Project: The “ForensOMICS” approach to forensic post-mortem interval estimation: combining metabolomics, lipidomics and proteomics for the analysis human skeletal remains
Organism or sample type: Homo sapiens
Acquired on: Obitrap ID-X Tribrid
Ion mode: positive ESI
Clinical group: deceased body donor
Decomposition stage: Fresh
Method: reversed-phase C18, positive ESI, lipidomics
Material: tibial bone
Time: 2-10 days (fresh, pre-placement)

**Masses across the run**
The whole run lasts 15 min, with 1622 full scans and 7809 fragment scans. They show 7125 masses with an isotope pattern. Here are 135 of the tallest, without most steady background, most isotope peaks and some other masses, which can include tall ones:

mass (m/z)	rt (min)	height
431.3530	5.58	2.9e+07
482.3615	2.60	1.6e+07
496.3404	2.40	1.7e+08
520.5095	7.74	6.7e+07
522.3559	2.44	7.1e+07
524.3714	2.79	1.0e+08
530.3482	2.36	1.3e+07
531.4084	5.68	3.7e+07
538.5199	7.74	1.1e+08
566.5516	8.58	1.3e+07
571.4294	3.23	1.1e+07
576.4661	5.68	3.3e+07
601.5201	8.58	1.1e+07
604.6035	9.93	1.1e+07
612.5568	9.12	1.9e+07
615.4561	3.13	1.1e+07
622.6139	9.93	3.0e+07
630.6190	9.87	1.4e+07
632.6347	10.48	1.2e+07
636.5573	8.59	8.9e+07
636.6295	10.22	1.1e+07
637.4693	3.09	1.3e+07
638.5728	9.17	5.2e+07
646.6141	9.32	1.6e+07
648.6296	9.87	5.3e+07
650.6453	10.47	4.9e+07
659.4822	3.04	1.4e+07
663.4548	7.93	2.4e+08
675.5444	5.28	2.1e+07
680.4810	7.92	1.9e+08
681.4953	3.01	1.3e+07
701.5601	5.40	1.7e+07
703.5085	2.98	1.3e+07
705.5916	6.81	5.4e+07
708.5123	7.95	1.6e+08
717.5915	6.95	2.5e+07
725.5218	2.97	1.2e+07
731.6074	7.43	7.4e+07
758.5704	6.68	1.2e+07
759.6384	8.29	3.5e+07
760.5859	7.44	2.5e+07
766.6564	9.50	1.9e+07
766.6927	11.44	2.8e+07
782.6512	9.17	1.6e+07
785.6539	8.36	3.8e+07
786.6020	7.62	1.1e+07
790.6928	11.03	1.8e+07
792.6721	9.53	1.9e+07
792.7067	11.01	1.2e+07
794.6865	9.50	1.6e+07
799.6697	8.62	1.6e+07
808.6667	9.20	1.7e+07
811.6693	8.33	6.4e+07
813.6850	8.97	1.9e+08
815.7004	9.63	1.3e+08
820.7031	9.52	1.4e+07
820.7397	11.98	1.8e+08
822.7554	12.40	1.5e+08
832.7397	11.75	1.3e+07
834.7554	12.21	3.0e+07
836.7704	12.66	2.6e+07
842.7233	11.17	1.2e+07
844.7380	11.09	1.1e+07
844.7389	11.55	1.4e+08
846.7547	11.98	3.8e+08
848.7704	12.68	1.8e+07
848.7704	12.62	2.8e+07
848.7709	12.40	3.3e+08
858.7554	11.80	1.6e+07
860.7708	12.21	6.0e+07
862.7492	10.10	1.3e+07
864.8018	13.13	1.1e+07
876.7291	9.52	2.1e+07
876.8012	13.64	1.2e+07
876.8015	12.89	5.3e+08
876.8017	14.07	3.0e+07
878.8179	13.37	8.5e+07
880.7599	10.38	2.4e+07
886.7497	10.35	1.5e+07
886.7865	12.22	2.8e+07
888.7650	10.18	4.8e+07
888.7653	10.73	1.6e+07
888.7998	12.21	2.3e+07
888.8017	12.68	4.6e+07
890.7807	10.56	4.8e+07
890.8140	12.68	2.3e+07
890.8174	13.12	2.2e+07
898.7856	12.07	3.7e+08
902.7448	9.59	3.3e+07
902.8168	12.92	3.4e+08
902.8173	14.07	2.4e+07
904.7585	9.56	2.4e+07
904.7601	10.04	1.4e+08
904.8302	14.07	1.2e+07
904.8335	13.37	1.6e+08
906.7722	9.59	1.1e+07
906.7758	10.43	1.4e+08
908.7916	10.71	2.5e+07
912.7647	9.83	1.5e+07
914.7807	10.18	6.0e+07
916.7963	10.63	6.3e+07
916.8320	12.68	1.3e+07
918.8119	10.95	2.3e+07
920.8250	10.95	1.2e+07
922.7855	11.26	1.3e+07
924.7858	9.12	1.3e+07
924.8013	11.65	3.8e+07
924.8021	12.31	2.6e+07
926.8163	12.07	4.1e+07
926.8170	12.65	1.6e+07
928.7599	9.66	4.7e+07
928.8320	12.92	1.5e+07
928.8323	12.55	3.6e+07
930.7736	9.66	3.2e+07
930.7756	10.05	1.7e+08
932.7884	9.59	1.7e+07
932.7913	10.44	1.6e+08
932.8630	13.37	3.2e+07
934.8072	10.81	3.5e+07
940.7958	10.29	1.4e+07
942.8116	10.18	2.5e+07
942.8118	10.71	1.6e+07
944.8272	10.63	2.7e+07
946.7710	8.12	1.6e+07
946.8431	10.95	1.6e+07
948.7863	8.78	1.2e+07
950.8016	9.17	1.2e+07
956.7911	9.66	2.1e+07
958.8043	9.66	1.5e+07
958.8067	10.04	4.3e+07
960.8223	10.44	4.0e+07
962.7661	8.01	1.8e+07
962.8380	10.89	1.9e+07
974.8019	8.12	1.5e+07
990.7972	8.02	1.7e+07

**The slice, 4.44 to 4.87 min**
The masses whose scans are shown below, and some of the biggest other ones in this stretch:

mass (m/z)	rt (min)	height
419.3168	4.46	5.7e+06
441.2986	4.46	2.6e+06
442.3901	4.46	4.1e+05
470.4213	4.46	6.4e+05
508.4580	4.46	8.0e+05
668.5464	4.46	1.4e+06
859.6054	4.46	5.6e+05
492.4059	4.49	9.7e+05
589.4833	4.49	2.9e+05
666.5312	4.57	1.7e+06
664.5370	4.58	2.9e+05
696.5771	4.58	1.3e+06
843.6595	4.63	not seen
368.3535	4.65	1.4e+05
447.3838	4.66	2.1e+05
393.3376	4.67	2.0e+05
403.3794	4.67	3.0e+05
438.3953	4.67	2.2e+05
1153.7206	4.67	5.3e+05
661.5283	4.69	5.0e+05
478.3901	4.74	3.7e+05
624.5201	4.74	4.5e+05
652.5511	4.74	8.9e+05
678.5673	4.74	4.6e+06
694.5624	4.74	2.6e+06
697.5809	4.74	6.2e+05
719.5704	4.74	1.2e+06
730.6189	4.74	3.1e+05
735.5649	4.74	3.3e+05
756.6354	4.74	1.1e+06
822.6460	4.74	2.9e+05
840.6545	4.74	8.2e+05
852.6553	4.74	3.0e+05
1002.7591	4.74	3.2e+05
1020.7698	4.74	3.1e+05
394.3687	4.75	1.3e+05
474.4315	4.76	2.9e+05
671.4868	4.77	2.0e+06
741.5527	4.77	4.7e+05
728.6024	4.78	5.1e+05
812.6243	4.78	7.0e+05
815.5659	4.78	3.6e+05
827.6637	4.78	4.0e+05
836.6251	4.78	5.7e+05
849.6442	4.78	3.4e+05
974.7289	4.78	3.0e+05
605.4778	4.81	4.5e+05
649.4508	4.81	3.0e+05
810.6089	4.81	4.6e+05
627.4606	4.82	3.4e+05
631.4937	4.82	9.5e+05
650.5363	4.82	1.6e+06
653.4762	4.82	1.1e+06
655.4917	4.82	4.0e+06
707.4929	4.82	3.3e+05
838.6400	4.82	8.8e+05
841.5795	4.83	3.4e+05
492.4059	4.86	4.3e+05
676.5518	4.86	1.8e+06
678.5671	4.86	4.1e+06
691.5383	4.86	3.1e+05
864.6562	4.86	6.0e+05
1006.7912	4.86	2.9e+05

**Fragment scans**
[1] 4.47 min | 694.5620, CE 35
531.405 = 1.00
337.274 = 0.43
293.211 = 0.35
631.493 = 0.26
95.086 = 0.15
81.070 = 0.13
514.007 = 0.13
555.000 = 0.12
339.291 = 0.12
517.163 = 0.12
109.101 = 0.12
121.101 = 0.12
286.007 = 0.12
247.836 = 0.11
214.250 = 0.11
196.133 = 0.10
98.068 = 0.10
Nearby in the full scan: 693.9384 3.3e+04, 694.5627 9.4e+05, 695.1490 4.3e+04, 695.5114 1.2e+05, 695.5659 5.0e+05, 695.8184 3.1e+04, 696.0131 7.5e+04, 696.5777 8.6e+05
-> By mass alone: 121.101 C9H13+, 109.101 C8H13+, 95.086 C7H11+, 81.070 C6H9+. No confident formula. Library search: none.

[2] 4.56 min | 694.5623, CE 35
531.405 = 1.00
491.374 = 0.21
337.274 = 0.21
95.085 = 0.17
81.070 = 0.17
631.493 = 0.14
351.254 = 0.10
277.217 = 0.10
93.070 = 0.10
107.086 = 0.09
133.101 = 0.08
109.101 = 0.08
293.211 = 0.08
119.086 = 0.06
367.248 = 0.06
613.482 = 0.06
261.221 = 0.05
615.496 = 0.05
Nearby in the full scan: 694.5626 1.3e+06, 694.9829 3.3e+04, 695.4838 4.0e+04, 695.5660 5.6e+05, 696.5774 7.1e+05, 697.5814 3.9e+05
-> By mass alone: 133.101 C10H13+, 119.086 C9H11+, 109.101 C8H13+, 107.086 C8H11+, 95.085 C7H11+, 93.070 C7H9+, 81.070 C6H9+. No confident formula. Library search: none.

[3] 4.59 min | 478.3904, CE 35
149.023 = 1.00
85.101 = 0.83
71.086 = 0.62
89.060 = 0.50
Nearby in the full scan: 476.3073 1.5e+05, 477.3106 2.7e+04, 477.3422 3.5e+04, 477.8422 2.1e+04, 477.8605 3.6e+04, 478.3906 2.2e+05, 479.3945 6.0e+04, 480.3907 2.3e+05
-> Ion formula C29H52NO4+; adduct and structure open. A better scan would help confirm this.
Possible structures for C29H48O4 [M+NH4]+ (probability):
1-O-decyl 2-O-undecyl benzene-1,2-dicarboxylate, CCCCCCCCCCCOC(=O)c1ccccc1C(=O)OCCCCCCCCCC 0.20
2-(3,18-dimethylnonadecan-4-yloxycarbonyl)benzoic acid, CCC(C)C(CCCCCCCCCCCCCC(C)C)OC(=O)c1ccccc1C(=O)O 0.07
2-(19-methylicosan-5-yloxycarbonyl)benzoic acid, CCCCC(CCCCCCCCCCCCCC(C)C)OC(=O)c1ccccc1C(=O)O 0.06
CC(C)CCCCCCCCCCOC(=O)c1ccccc1C(=O)OCCCCCC(C)C 0.06
2-(3-methylicosan-4-yloxycarbonyl)benzoic acid, CCCCCCCCCCCCCCCCC(OC(=O)c1ccccc1C(=O)O)C(C)CC 0.05
none of these 0.56
Peak assignments:
71.086: C5H11+
85.101: C6H13+
149.023: C8H5O3+

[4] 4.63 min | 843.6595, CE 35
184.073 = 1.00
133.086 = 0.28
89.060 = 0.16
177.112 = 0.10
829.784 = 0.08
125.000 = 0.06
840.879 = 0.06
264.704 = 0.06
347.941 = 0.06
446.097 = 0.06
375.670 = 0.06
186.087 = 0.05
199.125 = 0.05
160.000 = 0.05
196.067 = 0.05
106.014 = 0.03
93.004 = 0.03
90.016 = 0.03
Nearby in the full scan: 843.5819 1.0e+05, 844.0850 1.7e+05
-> By mass alone: 133.086 C6H13O3+, 89.060 C4H9O2+. Commonly read as 133.086 (polyethylene glycol unit), 89.060 (polyethylene glycol unit), though other structures fit. No confident formula. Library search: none.

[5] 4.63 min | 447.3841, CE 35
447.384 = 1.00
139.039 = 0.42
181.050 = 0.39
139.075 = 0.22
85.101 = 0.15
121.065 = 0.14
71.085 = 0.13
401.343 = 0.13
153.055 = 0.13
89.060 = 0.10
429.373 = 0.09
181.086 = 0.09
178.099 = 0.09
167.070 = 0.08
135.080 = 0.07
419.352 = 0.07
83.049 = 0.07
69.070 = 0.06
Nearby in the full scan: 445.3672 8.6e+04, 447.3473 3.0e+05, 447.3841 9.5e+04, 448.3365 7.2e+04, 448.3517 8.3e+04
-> Ion formula probably C29H51O3+. The spectrum may be mixed.
Possible structures for C29H50O3 [M+H]+ (probability):
Tocopherylquinone, CC1=C(C)C(=O)C(CCC(C)(O)CCCC(C)CCCC(C)CCCC(C)C)=C(C)C1=O 0.35
docosyl 4-hydroxybenzoate, CCCCCCCCCCCCCCCCCCCCCCOC(=O)c1ccc(O)cc1 0.07
butyl 4-(16-methylheptadecoxy)benzoate, CCCCOC(=O)c1ccc(OCCCCCCCCCCCCCCCC(C)C)cc1 0.04
none of these 0.54
Peak assignments:
69.070: C5H9+
71.085: C5H11+
83.049: C5H7O+
85.101: C6H13+
121.065: C8H9O+
135.080: C9H11O+
139.039: C7H7O3+
139.075: C8H11O2+
153.055: C8H9O3+
167.070: C9H11O3+
178.099: C11H14O2+•
181.086: C10H13O3+
401.343: C27H45O2+ loss of C2H6O
419.352: C27H47O3+ loss of C2H4
429.373: C29H49O2+ loss of H2O
447.384: precursor

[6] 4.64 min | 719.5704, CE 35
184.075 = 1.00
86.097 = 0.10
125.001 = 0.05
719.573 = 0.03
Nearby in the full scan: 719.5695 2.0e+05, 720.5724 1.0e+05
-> Likely formula C39H79N2O7P ([M+H]+, ion C39H80N2O7P+).
Peak assignments:
86.097: C5H12N+
125.001: C2H6O4P+
184.075: C12H10NO+
719.573: precursor

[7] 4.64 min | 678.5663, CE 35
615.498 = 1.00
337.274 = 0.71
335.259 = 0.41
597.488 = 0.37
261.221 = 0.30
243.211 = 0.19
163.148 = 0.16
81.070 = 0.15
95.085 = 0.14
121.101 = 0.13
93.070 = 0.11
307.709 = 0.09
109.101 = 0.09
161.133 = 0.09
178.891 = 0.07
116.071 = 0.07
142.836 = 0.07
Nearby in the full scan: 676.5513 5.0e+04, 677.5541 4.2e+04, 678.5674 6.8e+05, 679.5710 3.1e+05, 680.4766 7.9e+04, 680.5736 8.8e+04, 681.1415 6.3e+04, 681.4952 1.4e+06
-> Likely formula C41H72O6 ([M+NH4]+, ion C41H76NO6+).
Peak assignments:
81.070: C6H9+
93.070: C7H9+
95.085: C7H11+
109.101: C8H13+
121.101: C9H13+
161.133: C12H17+
163.148: C12H19+
243.211: C18H27+
261.221: C18H29O+
335.259: C21H35O3+
337.274: C21H37O3+
597.488: C39H65O4+
615.498: C39H67O5+

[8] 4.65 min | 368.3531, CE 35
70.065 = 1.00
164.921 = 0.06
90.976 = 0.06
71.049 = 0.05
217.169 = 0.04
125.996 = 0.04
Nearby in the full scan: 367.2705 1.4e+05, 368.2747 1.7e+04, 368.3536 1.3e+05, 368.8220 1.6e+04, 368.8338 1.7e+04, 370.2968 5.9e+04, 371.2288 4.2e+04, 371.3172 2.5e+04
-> Ion formula probably C23H46NO2+.
Peak assignments:
70.065: C4H8N+
71.049: C4H7O+

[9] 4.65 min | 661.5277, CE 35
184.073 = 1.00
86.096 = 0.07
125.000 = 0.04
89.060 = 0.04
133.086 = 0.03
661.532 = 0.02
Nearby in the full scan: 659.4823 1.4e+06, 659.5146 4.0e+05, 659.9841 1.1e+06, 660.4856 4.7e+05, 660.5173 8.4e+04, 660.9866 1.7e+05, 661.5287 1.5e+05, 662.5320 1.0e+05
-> Likely formula C36H73N2O6P ([M+H]+, ion C36H74N2O6P+). Likely class: Sphingolipids.
Peak assignments:
86.096: C5H12N+
125.000: C2H6O4P+
184.073: C5H15NO4P+
661.532: precursor

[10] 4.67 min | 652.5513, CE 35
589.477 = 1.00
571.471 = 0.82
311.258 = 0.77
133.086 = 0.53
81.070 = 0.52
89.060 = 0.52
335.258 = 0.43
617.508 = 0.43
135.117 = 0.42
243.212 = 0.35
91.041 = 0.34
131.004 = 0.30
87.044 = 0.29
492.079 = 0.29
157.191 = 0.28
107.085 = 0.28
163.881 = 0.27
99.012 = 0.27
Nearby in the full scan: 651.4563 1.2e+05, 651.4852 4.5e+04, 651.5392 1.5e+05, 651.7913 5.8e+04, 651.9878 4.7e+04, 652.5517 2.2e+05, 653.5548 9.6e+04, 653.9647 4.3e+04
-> Ion formula C39H74NO6+; adduct and structure open. A better scan would help confirm this.
Peak assignments:
81.070: C6H9+
87.044: C4H7O2+
107.085: C8H11+
135.117: C10H15+
243.212: C18H27+
311.258: C19H35O3+
335.258: C21H35O3+
571.471: C37H63O4+

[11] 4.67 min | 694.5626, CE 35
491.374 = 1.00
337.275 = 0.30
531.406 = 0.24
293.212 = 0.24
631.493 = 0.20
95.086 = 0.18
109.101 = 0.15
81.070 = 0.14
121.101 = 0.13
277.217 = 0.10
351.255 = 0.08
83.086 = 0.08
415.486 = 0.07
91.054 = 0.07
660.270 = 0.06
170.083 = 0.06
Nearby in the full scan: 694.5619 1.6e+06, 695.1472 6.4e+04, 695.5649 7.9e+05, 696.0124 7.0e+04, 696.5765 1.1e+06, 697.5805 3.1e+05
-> Ion formula probably C41H76NO7+. This ion alone may not settle the call.
Peak assignments:
81.070: C6H9+
83.086: C6H11+
91.054: C7H7+
95.086: C7H11+
109.101: C8H13+
121.101: C9H13+
277.217: C18H29O2+
293.212: C18H29O3+
337.275: C21H37O3+
491.374: C30H51O5+
631.493: C39H67O6+

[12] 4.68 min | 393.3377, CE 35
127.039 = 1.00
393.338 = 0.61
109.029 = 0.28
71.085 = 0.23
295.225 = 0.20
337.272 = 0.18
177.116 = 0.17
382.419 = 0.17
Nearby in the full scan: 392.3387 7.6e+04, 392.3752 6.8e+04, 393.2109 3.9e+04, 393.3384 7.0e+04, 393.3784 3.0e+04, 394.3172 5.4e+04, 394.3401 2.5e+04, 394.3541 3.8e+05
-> By mass alone: 127.039 C6H7O3+, 109.029 C6H5O2+, 71.085 C5H11+. No confident formula. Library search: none.

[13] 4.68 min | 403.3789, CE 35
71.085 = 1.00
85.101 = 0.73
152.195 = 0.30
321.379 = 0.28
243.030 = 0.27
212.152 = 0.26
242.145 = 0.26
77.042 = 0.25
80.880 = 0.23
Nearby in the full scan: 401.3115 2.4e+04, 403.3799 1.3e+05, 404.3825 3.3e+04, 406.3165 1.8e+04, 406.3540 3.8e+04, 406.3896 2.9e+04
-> Ion formula probably C24H51O4+. Much of the strong signal is not assigned to this ion.

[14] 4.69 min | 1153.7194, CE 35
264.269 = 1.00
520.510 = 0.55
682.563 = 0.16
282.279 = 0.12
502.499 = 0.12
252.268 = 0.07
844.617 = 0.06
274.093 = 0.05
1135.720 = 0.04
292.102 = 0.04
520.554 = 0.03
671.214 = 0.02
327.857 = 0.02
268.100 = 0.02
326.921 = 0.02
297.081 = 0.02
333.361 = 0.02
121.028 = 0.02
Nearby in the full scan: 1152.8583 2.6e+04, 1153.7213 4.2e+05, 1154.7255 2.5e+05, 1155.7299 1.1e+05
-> [M+H]+ of C57H104N2O21; a weak lead is GM3 d18:1/16:0, CCCCCCCCCCCCCC=CC(O)C(COC1OC(CO)C(OC2OC(CO)C(O)C(OC3(C(=O)O)CC(O)C(NC(C)=O)C(C(O)C(O)CO)O3)C2O)C(O)C1O)NC(=O)CCCCCCCCCCCCCCC or something close to it.
Peak assignments:
252.268: C17H34N+
264.269: C18H34N+
274.093: C11H16NO7+
282.279: C18H36NO+
502.499: C34H64NO+
682.563: C40H76NO7+
844.617: C46H86NO12+

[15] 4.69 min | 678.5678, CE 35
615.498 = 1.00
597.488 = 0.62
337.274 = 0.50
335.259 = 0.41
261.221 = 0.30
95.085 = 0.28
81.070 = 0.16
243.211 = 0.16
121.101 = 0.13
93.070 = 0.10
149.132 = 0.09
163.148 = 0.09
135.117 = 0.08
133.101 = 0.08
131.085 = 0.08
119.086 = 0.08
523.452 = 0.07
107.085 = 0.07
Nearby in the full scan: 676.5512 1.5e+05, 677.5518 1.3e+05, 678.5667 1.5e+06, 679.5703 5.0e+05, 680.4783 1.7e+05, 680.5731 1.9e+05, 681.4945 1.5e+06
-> Likely formula C41H72O6 ([M+NH4]+, ion C41H76NO6+).
Peak assignments:
81.070: C6H9+
93.070: C7H9+
95.085: C7H11+
107.085: C8H11+
119.086: C9H11+
121.101: C9H13+
131.085: C10H11+
133.101: C10H13+
135.117: C10H15+
149.132: C11H17+
163.148: C12H19+
243.211: C18H27+
261.221: C18H29O+
335.259: C21H35O3+
337.274: C21H37O3+
597.488: C39H65O4+
615.498: C39H67O5+

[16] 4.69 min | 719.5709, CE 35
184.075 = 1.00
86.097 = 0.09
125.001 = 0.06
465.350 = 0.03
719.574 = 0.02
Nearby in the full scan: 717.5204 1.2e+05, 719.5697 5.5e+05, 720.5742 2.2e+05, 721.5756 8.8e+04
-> Likely formula C39H79N2O7P ([M+H]+, ion C39H80N2O7P+).
Peak assignments:
86.097: C5H12N+
125.001: C2H6O4P+
184.075: C12H10NO+
719.574: precursor

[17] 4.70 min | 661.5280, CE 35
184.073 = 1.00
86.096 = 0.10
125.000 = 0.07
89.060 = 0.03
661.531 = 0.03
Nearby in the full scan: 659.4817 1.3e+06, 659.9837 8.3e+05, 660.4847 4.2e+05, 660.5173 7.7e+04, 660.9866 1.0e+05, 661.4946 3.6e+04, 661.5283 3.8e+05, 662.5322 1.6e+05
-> Level 3: SM 31:1;O2 | C36H73N2O6P | [M+H]+.
Peak assignments:
86.096: C5H12N+
125.000: C2H6O4P+
184.073: C5H15NO4P+
661.531: precursor

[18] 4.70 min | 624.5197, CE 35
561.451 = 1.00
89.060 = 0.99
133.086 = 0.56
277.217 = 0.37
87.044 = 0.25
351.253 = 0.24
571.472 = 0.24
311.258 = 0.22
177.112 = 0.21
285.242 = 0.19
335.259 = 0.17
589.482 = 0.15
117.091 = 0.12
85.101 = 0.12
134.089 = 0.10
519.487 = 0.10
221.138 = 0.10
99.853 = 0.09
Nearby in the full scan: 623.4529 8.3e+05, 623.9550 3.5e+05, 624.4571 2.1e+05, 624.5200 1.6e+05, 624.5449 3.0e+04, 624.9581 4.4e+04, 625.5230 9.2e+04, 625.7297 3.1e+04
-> Ion formula probably C37H70NO6+. The spectrum may be mixed.
Peak assignments:
85.101: C6H13+
87.044: C4H7O2+
117.091: C6H13O2+
277.217: C18H29O2+
285.242: C17H33O3+
311.258: C19H35O3+
335.259: C21H35O3+
351.253: C21H35O4+
561.451: C35H61O5+
571.472: C37H63O4+ loss of 2 H2O + NH3
589.482: C37H65O5+ loss of H2O + NH3

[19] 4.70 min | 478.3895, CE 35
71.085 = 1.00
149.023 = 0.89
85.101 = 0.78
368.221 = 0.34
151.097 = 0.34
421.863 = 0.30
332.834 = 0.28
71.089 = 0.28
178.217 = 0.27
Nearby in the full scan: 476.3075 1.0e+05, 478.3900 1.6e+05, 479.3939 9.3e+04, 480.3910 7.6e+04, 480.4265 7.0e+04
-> Ion formula C29H52NO4+; adduct and structure open.
Possible structures for C29H48O4 [M+NH4]+ (probability):
1-O-decyl 2-O-undecyl benzene-1,2-dicarboxylate, CCCCCCCCCCCOC(=O)c1ccccc1C(=O)OCCCCCCCCCC 0.16
CC(C)CCCCCCCCCCOC(=O)c1ccccc1C(=O)OCCCCCC(C)C 0.05
2-(3,18-dimethylnonadecan-4-yloxycarbonyl)benzoic acid, CCC(C)C(CCCCCCCCCCCCCC(C)C)OC(=O)c1ccccc1C(=O)O 0.05
2-(3-methylicosan-4-yloxycarbonyl)benzoic acid, CCCCCCCCCCCCCCCCC(OC(=O)c1ccccc1C(=O)O)C(C)CC 0.04
2-(19-methylicosan-5-yloxycarbonyl)benzoic acid, CCCCC(CCCCCCCCCCCCCC(C)C)OC(=O)c1ccccc1C(=O)O 0.04
none of these 0.66
Peak assignments:
71.085: C5H11+
85.101: C6H13+
149.023: C8H5O3+
151.097: C6H15O4+

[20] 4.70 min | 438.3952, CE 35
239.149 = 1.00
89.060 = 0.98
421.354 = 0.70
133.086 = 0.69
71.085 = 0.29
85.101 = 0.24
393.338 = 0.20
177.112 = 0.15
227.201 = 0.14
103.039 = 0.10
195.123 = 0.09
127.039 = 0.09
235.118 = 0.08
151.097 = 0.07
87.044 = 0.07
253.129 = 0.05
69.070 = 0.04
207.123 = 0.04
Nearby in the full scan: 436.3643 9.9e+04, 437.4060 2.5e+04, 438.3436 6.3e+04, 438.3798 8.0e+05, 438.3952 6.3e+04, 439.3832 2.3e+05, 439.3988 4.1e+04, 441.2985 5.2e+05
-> By mass alone: 151.097 C6H15O4+, 133.086 C6H13O3+, 127.039 C6H7O3+, 103.039 C4H7O3+, 89.060 C4H9O2+, 87.044 C4H7O2+, 85.101 C6H13+, 71.085 C5H11+. Commonly read as 133.086 (polyethylene glycol unit), 89.060 (polyethylene glycol unit), though other structures fit. No confident formula. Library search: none. The spectrum may be mixed.

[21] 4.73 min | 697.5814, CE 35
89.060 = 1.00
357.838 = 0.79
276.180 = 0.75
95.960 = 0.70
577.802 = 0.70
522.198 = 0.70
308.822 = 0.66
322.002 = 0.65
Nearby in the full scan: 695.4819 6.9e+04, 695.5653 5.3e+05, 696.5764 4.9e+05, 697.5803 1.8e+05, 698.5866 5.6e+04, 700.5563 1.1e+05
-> Ion formula probably C41H78NO7+. What was isolated is the M+1 isotope of that ion.

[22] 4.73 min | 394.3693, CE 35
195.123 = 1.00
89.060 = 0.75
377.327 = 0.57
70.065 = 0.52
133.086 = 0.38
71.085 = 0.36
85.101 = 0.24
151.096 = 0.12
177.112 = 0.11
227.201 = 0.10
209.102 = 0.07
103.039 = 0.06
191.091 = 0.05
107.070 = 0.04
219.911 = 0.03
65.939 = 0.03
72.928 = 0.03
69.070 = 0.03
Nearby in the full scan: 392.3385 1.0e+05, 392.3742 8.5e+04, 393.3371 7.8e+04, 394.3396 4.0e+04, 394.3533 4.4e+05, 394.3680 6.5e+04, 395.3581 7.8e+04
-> By mass alone: 151.096 C6H15O4+, 133.086 C6H13O3+, 103.039 C4H7O3+, 89.060 C4H9O2+, 85.101 C6H13+, 71.085 C5H11+, 70.065 C4H8N+. Commonly read as 133.086 (polyethylene glycol unit), 89.060 (polyethylene glycol unit), 70.065 (proline immonium), though other structures fit. No confident formula. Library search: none. The spectrum may be mixed.

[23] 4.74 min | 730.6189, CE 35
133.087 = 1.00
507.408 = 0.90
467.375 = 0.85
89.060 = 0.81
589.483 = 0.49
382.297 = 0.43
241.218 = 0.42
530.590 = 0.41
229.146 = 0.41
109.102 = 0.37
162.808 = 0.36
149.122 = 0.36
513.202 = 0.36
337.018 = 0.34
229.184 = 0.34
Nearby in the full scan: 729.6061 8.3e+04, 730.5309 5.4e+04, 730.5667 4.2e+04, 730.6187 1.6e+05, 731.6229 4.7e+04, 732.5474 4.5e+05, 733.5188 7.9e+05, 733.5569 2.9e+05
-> Ion formula probably C42H84NO8+.

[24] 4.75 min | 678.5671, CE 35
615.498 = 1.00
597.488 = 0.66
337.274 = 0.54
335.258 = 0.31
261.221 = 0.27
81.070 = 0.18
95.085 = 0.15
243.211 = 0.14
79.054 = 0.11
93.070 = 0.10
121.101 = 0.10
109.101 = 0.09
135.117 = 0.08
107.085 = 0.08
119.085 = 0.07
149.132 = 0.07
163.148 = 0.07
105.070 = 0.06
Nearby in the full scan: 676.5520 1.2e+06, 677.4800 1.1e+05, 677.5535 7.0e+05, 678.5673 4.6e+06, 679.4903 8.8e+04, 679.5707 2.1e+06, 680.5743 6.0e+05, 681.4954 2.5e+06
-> Likely formula C41H72O6 ([M+NH4]+, ion C41H76NO6+). Likely class: Glycerolipids.
Peak assignments:
79.054: C6H7+
81.070: C6H9+
93.070: C7H9+
95.085: C7H11+
105.070: C8H9+
107.085: C8H11+
109.101: C8H13+
119.085: C9H11+
121.101: C9H13+
135.117: C10H15+
149.132: C11H17+
163.148: C12H19+
243.211: C18H27+
261.221: C18H29O+
335.258: C21H35O3+
337.274: C21H37O3+
597.488: C39H65O4+
615.498: C39H67O5+

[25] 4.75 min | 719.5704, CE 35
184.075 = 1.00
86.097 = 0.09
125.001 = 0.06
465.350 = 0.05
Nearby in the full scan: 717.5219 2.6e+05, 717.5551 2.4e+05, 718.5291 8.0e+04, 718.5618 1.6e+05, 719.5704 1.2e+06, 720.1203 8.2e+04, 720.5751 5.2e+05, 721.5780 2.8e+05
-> Likely formula C39H79N2O7P ([M+H]+, ion C39H80N2O7P+).
Peak assignments:
86.097: C5H12N+
125.001: C2H6O4P+
184.075: C12H10NO+

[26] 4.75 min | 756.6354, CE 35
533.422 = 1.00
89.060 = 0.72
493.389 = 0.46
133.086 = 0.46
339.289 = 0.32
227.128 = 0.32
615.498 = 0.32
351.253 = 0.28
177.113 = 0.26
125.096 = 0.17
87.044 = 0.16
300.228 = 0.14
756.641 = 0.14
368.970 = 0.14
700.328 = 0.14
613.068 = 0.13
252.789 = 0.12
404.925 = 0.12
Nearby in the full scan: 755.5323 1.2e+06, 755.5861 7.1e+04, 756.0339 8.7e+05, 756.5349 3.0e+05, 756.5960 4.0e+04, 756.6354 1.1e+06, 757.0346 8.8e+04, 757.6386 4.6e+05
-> Ion formula probably C44H86NO8+. A better scan would help confirm this. The spectrum may be mixed.

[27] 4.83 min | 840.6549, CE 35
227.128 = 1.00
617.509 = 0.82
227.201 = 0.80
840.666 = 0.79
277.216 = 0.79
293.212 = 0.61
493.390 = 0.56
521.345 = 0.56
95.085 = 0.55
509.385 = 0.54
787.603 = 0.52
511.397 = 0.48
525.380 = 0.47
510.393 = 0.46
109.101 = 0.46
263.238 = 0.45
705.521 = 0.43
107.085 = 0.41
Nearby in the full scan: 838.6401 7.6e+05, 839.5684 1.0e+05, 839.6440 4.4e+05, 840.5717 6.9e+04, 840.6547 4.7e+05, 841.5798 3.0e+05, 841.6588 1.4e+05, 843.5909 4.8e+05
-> By mass alone: 109.101 C8H13+, 107.085 C8H11+, 95.085 C7H11+. No confident formula. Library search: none.

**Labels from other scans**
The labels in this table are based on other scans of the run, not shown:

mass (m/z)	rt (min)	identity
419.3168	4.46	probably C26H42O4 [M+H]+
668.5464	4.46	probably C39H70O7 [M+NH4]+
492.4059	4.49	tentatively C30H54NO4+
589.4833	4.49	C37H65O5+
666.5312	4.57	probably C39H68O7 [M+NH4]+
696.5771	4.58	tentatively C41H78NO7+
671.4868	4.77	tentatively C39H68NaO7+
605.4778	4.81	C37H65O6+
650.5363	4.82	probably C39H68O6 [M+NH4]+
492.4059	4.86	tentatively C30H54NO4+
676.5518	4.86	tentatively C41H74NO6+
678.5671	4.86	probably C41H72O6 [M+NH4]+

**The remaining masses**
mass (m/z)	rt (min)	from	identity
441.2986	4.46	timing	probably [M+Na]+ of the molecule that gives 419.3168 (C26H42O4)
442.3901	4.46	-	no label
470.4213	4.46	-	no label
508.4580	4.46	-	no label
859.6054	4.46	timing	probably [2M+Na]+ of the molecule that gives 419.3168 (C26H42O4)
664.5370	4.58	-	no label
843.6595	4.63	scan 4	no label
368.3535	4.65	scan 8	tentatively C23H46NO2+
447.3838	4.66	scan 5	tentatively C29H51O3+ (the spectrum may be mixed)
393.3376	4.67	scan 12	no label
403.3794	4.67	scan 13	tentatively C24H51O4+ (the spectrum may be mixed)
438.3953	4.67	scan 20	no label
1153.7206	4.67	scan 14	tentatively GM3 d18:1/16:0 or an isomer, C57H104N2O21 [M+H]+
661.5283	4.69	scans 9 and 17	SM 31:1;O2, C36H73N2O6P [M+H]+
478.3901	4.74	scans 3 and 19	probably C29H52NO4+
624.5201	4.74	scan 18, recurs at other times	tentatively C37H70NO6+ (the spectrum may be mixed) (perhaps background, or a peak's tail)
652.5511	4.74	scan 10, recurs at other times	probably C39H74NO6+ (perhaps background, or a peak's tail)
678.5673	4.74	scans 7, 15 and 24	probably C41H72O6 [M+NH4]+
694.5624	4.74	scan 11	tentatively C41H76NO7+
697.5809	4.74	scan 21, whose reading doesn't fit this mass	no label
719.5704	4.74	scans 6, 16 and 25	probably C39H79N2O7P [M+H]+
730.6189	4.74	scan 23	tentatively C42H84NO8+
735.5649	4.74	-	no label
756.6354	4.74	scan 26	tentatively C44H86NO8+ (the spectrum may be mixed)
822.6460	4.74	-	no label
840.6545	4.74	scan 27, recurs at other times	no label (perhaps background, or a peak's tail)
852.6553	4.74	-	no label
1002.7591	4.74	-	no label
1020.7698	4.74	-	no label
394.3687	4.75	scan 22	no label
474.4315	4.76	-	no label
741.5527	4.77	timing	probably [M+Na]+ of the molecule that gives 719.5704 (C39H79N2O7P)
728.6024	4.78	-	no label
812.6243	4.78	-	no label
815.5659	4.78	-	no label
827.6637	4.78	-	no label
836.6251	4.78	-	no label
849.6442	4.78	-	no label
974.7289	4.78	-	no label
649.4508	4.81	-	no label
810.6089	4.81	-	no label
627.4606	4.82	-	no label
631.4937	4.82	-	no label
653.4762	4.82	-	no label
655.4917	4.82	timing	probably [M+Na]+ of the molecule that gives 650.5363 (C39H68O6)
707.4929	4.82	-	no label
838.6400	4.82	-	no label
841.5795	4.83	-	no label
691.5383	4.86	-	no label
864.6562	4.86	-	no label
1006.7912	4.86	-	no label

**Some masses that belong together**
- At 4.46 min, 3 masses probably come from one molecule, C26H42O4: 419.3168 [M+H]+, 441.2986 [M+Na]+ and 859.6054 [2M+Na]+.
- At 4.74 min, 2 masses probably come from one molecule, C39H79N2O7P: 719.5704 [M+H]+ and 741.5527 [M+Na]+.
- At 4.82 min, 2 masses probably come from one molecule, C39H68O6: 650.5363 [M+NH4]+ and 655.4917 [M+Na]+.